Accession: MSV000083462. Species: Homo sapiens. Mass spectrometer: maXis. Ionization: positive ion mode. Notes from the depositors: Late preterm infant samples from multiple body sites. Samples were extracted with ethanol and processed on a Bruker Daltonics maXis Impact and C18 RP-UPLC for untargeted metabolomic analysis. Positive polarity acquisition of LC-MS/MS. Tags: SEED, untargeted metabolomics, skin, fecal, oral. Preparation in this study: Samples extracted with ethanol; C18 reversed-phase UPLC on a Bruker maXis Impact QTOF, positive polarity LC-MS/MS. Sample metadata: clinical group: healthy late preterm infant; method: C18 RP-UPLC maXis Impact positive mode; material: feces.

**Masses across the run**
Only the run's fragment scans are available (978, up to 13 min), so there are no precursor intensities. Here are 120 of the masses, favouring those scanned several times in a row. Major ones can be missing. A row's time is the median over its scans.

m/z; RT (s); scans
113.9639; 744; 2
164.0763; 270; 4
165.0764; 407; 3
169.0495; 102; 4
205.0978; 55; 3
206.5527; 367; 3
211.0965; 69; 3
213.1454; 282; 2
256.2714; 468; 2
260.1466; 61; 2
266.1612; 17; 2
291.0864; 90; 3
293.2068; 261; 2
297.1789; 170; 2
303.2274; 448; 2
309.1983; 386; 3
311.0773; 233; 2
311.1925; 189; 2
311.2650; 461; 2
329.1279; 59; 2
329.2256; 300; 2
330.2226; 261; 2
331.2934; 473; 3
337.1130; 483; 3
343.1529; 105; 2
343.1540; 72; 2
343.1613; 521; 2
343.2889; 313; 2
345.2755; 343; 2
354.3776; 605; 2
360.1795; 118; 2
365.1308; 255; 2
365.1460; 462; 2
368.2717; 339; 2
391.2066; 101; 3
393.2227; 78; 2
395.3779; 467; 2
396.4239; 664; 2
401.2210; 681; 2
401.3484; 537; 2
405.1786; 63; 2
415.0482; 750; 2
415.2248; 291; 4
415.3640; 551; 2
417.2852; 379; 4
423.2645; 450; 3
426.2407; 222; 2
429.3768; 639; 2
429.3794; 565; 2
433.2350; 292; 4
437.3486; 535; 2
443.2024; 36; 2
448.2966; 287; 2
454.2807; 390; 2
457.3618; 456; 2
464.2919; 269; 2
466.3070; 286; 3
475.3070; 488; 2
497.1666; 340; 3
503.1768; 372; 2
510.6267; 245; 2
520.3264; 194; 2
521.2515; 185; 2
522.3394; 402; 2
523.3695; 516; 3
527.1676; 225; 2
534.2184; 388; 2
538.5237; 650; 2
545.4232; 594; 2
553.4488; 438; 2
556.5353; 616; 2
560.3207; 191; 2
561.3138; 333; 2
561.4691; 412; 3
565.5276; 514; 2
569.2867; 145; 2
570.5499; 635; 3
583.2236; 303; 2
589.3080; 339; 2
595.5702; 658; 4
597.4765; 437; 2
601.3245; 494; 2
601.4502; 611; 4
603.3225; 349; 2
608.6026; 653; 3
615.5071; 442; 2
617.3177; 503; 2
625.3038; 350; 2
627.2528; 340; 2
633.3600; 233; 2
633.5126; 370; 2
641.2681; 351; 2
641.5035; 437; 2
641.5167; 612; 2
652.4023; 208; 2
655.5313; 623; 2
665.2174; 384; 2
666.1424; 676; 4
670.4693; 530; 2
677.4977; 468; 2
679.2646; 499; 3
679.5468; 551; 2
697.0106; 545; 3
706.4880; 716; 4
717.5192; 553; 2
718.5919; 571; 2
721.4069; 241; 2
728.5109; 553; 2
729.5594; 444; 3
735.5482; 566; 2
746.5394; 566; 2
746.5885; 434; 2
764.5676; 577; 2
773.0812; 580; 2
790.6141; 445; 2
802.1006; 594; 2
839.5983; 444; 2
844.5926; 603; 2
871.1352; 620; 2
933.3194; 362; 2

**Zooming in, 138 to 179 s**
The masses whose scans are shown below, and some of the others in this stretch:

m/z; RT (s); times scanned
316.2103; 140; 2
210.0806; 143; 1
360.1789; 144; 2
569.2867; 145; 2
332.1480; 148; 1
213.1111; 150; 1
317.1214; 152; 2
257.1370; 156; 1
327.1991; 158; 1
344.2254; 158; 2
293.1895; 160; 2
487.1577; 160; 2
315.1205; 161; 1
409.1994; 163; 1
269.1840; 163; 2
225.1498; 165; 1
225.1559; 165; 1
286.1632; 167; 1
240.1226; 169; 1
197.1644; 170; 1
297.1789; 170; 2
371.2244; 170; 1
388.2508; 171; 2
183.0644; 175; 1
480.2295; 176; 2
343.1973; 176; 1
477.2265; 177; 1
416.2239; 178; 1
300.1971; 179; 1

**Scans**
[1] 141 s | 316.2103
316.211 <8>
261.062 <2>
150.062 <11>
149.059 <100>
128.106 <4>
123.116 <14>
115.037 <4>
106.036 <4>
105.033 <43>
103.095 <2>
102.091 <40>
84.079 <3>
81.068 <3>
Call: C16H30NO5+; most likely C16H29NO5 as [M+H]+. No structure assigned. A better scan would help confirm this. Estimated probability 0.83.
Ranked candidates for C16H29NO5 [M+H]+: COC(=O)CCC(=O)OCCN1C(C)(C)CC(O)CC1(C)C 9%; CC1(C)CC(OC(=O)CCCC(=O)O)CC(C)(C)N1CCO (in silico) 3%; something else 88%
Fragment ions: 102.091: C5H12NO+; 105.033: C7H5O+; 115.037: C5H7O3+; 123.116: C9H15+; 149.059: C9H9O2+; 316.211: C16H30NO5+ (precursor)

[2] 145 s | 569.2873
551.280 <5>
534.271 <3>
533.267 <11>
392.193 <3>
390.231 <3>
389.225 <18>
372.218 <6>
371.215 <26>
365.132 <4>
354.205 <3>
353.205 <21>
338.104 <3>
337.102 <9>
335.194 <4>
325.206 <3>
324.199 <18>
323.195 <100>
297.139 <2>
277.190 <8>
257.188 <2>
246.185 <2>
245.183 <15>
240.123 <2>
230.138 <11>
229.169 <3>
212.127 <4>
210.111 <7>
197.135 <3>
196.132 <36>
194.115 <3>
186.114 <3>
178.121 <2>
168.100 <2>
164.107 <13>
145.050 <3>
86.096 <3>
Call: Precursor loses 2 H2O to 533.267, C6H12O6 to 389.225, C12H20O10 to 245.183. Ranked ion formulas (unconfirmed): C31H41N2O8+ 0.27. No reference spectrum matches.

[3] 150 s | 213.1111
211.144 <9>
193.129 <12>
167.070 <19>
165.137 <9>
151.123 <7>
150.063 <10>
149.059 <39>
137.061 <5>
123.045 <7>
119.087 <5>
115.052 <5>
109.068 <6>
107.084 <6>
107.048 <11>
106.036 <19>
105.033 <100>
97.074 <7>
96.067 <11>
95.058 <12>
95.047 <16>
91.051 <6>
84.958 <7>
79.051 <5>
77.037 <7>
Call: C11H17O4+; most likely C11H16O4 as [M+H]+. No structure assigned. A better scan would help confirm this. Estimated probability 0.80.
Ranked candidates for C11H16O4 [M+H]+: 4-(3-hydroxypropyl)-2,6-dimethoxyphenol, COc1cc(CCCO)cc(OC)c1O 10%; 2-[2-hydroxyethoxy(phenyl)methoxy]ethanol, OCCOC(OCCO)c1ccccc1 3%; something else 87%
Fragment ions: 105.033: C7H5O+; 107.048: C7H7O+; 107.084: C8H11+; 119.087: C9H11+ loss of C2H6O4; 123.045: C7H7O2+ loss of C4H10O2; 137.061: C8H9O2+ loss of C3H8O2; 149.059: C9H9O2+; 167.070: C9H11O3+ loss of C2H6O

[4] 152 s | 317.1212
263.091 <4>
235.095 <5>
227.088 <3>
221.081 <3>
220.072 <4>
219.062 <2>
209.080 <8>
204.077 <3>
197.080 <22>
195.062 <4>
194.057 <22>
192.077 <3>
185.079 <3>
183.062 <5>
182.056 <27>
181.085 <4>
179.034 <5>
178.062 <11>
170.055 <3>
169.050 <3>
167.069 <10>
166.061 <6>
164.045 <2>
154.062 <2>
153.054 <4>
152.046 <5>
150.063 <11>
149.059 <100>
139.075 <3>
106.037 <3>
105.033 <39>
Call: Tentatively Diethylene glycol dibenzoate, O=C(OCCOCCOC(=O)c1ccccc1)c1ccccc1 (C18H18O5, [M+H]+). The selected precursor is its M+2 isotope peak. Estimated probability 0.61.

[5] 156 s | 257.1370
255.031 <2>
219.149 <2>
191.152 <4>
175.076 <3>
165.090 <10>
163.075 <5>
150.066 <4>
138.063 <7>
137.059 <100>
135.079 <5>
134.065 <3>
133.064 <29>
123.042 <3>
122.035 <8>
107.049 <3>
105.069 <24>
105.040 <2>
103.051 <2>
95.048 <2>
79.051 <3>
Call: Tentatively 2-[4-(3-Hydroxypropyl)-2-methoxyphenoxy]-1,3-propanediol, COc1cc(CCCO)ccc1OC(CO)CO (C13H20O5, [M+H]+). Estimated probability 0.61.
Ranked candidates for C13H20O5 [M+H]+: 2-[4-(3-Hydroxypropyl)-2-methoxyphenoxy]-1,3-propanediol, COc1cc(CCCO)ccc1OC(CO)CO 61%; something else 39%
Fragment ions: 105.069: C8H9+; 133.064: C9H9O+; 135.079: C9H11O+; 137.059: C8H9O2+; 163.075: C10H11O2+; 165.090: C10H13O2+ loss of C3H8O3

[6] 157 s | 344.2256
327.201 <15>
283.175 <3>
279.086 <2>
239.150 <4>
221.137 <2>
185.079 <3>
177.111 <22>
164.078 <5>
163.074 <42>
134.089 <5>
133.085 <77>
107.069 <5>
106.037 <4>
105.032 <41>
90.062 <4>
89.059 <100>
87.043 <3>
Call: Likely heptaethylene glycol, OCCOCCOCCOCCOCCOCCOCCO (C14H30O8, [M+NH4]+). Estimated probability 0.85. Likely class: Organooxygen compounds.
Ranked candidates for C14H30O8 [M+NH4]+: heptaethylene glycol, OCCOCCOCCOCCOCCOCCOCCO 85%; something else 15%
Fragment ions: 89.059: C4H9O2+; 105.032: C7H5O+; 107.069: C4H11O3+; 133.085: C6H13O3+; 163.074: C10H11O2+; 177.111: C8H17O4+; 327.201: C14H31O8+ loss of NH3

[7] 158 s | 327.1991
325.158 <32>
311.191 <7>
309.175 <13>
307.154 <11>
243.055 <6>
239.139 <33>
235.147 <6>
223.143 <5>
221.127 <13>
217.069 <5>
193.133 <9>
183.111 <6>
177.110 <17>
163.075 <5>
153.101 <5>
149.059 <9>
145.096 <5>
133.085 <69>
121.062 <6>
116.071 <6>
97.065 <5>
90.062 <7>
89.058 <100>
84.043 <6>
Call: Elutes with scan 6, and the two masses fit one molecule, C14H30O8, as [M+NH4]+ there and [M+H]+ here. From this scan alone: C15H27N4O4+; most likely C15H26N4O4 as [M+H]+. No structure assigned. A better scan would help confirm this. Estimated probability 0.74.
Ranked candidates for C15H26N4O4 [M+H]+: CC=C(N)C(=O)N1CCCC1C(=O)NC(CCCCN)C(=O)O (in silico) 10%; something else 90%
Fragment ions: 97.065: C6H9O+; 116.071: C5H10NO2+; 121.062: C3H9N2O3+; 145.096: C6H13N2O2+; 149.059: C9H9O2+; 153.101: C8H13N2O+; 163.075: C10H11O2+; 193.133: C11H17N2O+; 221.127: C12H17N2O2+; 223.143: C12H19N2O2+; 239.139: C12H19N2O3+ loss of C3H8N2O

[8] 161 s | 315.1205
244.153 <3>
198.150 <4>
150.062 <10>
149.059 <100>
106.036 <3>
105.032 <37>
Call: Tentatively Diethylene glycol dibenzoate, O=C(OCCOCCOC(=O)c1ccccc1)c1ccccc1 (C18H18O5, [M+H]+). A better scan would help confirm this. Estimated probability 0.64.
Ranked candidates for C18H18O5 [M+H]+: Diethylene glycol dibenzoate, O=C(OCCOCCOC(=O)c1ccccc1)c1ccccc1 64%; something else 36%
Fragment ions: 105.032: C7H5O+; 149.059: C9H9O2+

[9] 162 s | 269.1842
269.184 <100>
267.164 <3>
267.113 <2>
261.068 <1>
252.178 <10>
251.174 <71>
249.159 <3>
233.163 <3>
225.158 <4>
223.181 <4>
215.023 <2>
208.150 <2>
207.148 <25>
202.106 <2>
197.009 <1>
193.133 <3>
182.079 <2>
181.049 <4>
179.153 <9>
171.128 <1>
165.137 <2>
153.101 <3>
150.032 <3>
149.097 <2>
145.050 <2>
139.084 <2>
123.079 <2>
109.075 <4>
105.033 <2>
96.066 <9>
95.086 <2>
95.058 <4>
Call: The ion is C14H25N2O3+. A better scan would help confirm this. Estimated probability 0.94.
Fragment ions: 95.058: C5H7N2+; 109.075: C6H9N2+; 153.101: C8H13N2O+; 179.153: C11H19N2+ loss of C3H6O3; 193.133: C11H17N2O+ loss of C3H8O2; 207.148: C12H19N2O+ loss of C2H6O2; 223.181: C13H23N2O+ loss of CH2O2; 225.158: C12H21N2O2+ loss of C2H4O; 233.163: C14H21N2O+ loss of 2 H2O; 251.174: C14H23N2O2+ loss of H2O; 269.184: C14H25N2O3+ (precursor)

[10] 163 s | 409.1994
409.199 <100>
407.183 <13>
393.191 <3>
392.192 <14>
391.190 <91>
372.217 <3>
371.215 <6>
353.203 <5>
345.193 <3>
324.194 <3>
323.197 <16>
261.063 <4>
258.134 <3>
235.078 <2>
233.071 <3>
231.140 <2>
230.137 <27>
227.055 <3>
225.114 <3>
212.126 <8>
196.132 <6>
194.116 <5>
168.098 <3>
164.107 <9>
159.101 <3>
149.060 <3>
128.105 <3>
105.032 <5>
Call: Precursor loses H2O to 391.190, C3H2O3 to 323.197. Ranked ion formulas (unconfirmed): C20H29N2O7+ 0.30. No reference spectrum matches.

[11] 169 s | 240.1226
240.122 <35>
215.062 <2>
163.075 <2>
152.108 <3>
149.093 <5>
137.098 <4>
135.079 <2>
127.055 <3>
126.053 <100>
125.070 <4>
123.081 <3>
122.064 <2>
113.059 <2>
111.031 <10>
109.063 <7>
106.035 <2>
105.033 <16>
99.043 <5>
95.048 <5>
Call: C12H18NO4+; most likely C12H17NO4 as [M+H]+. No structure assigned. Estimated probability 0.73.
Fragment ions: 95.048: C6H7O+; 99.043: C5H7O2+; 105.033: C7H5O+; 109.063: C7H9O+; 126.053: C6H8NO2+; 240.122: C12H18NO4+ (precursor)

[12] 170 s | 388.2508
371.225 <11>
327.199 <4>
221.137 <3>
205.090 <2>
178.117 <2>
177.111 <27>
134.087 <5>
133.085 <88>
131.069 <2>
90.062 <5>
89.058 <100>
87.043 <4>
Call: Likely Octaethylene glycol, OCCOCCOCCOCCOCCOCCOCCOCCO (C16H34O9, [M+NH4]+). Estimated probability 0.89. Likely class: Organooxygen compounds.
Ranked candidates for C16H34O9 [M+NH4]+: Octaethylene glycol, OCCOCCOCCOCCOCCOCCOCCOCCO 89%; something else 11%
Fragment ions: 89.058: C4H9O2+; 133.085: C6H13O3+; 177.111: C8H17O4+; 327.199: C14H31O8+ loss of C2H7NO; 371.225: C16H35O9+ loss of NH3

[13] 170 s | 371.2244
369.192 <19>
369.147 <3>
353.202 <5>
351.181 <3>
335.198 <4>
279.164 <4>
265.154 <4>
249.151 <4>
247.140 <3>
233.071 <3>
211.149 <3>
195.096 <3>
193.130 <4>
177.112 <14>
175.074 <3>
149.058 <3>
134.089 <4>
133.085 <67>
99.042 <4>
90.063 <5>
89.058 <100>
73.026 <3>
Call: Comes out with scan 12, and together they fit one molecule, C16H34O9, as [M+NH4]+ there and [M+H]+ here. The ion is then C16H35O9+.
Fragment ions: 89.058: C4H9O2+; 133.085: C6H13O3+; 177.112: C8H17O4+

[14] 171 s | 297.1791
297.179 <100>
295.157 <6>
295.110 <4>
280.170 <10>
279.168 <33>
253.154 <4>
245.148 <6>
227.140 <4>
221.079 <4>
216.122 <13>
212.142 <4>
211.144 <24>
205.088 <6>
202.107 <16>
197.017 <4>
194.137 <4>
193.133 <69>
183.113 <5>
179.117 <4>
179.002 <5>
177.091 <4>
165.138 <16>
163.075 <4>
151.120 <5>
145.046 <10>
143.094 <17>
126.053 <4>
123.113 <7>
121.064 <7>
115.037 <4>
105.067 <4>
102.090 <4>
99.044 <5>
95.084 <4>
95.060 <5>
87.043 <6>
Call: Tentative composition C15H25N2O4+. A better scan would help confirm this. Estimated probability 0.65.
Fragment ions: 87.043: C4H7O2+; 95.060: C5H7N2+; 95.084: C7H11+; 99.044: C5H7O2+; 102.090: C5H12NO+; 105.067: C3H9N2O2+; 115.037: C5H7O3+; 121.064: C8H9O+; 126.053: C6H8NO2+; 163.075: C10H11O2+; 165.138: C10H17N2+; 177.091: C11H13O2+; 179.117: C10H15N2O+; 183.113: C9H15N2O2+; 193.133: C11H17N2O+; 202.107: C9H16NO4+ loss of C6H9N; 211.144: C11H19N2O2+ loss of C4H6O2; 216.122: C10H18NO4+ loss of C5H7N; 227.140: C11H19N2O3+ loss of C4H6O; 245.148: C11H21N2O4+ loss of C4H4; 253.154: C13H21N2O3+ loss of C2H4O; 279.168: C15H23N2O3+ loss of H2O; 297.179: C15H25N2O4+ (precursor)

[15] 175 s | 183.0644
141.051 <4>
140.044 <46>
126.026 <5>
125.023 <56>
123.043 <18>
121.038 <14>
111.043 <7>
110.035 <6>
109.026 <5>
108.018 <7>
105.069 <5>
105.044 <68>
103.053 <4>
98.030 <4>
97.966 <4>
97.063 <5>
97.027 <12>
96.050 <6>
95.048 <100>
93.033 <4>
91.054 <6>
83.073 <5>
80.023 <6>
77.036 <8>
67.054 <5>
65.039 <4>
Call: [M+H]+ of C9H10O4; a weak lead is Syringaldehyde, COc1cc(C=O)cc(OC)c1O or something close to it. Estimated probability 0.61. Likely class: Phenols.
Ranked candidates for C9H10O4 [M+H]+: Syringaldehyde, COc1cc(C=O)cc(OC)c1O 37%; something else 63%
Fragment ions: 67.054: C5H7+; 91.054: C7H7+ loss of C2H4O4; 93.033: C6H5O+ loss of C3H6O3; 95.048: C6H7O+ loss of C3H4O3; 97.027: C5H5O2+ loss of C4H6O2; 97.063: C6H9O+ loss of C3H2O3; 105.069: C8H9+ loss of CH2O4; 111.043: C6H7O2+ loss of C3H4O2; 123.043: C7H7O2+ loss of C2H4O2; 125.023: C6H5O3+ loss of C3H6O

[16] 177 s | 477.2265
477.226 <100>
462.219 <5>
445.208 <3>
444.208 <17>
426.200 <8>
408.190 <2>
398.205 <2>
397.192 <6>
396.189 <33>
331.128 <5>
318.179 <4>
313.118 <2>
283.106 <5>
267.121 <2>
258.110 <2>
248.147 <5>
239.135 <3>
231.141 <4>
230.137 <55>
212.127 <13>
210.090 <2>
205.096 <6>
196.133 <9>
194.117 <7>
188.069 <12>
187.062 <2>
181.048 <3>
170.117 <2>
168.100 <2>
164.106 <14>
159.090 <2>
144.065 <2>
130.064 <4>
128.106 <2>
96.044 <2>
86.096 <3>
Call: Tentative composition C20H38NaO11+. This ion alone may not settle the call. Some main peaks are unassigned, so the spectrum may be mixed.

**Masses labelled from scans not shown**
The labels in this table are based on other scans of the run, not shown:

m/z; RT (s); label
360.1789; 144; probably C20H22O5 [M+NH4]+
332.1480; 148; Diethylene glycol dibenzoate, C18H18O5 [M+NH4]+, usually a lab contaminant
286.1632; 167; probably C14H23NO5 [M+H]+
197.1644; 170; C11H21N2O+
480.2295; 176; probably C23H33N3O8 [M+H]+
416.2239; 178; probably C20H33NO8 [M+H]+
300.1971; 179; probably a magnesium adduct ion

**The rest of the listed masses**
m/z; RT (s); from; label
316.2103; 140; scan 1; probably C16H29NO5 [M+H]+
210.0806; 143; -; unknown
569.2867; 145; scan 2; unknown
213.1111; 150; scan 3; probably C11H16O4 [M+H]+
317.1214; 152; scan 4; perhaps an isotope peak of C18H19O5+
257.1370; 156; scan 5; tentatively 2-[4-(3-Hydroxypropyl)-2-methoxyphenoxy]-1,3-propanediol, C13H20O5 [M+H]+
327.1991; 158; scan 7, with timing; probably C15H26N4O4 [M+H]+, though it may just be [M+H]+ of the molecule that gives 344.2254 (likely heptaethylene glycol), usually a lab contaminant
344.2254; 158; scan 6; likely heptaethylene glycol, C14H30O8 [M+NH4]+, usually a lab contaminant
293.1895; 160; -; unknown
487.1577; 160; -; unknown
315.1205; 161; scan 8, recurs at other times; tentatively Diethylene glycol dibenzoate, C18H18O5 [M+H]+, usually a lab contaminant (perhaps background, or a peak's tail)
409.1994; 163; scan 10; unknown
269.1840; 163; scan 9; probably C14H25N2O3+
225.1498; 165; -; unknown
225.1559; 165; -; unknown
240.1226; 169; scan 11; probably C12H17NO4 [M+H]+
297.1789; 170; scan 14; tentatively C15H25N2O4+
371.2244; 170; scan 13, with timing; probably [M+H]+ of the molecule that gives 388.2508 (likely Octaethylene glycol), usually a lab contaminant
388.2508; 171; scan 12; likely Octaethylene glycol, C16H34O9 [M+NH4]+, usually a lab contaminant
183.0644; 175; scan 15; tentatively Syringaldehyde or an isomer, C9H10O4 [M+H]+
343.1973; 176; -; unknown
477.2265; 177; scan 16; tentatively C20H38NaO11+ (the spectrum may be mixed)

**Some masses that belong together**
- At 171 s, 2 masses probably come from one molecule, likely Octaethylene glycol (C16H34O9), usually a lab contaminant: 388.2508 [M+NH4]+ and 371.2244 [M+H]+.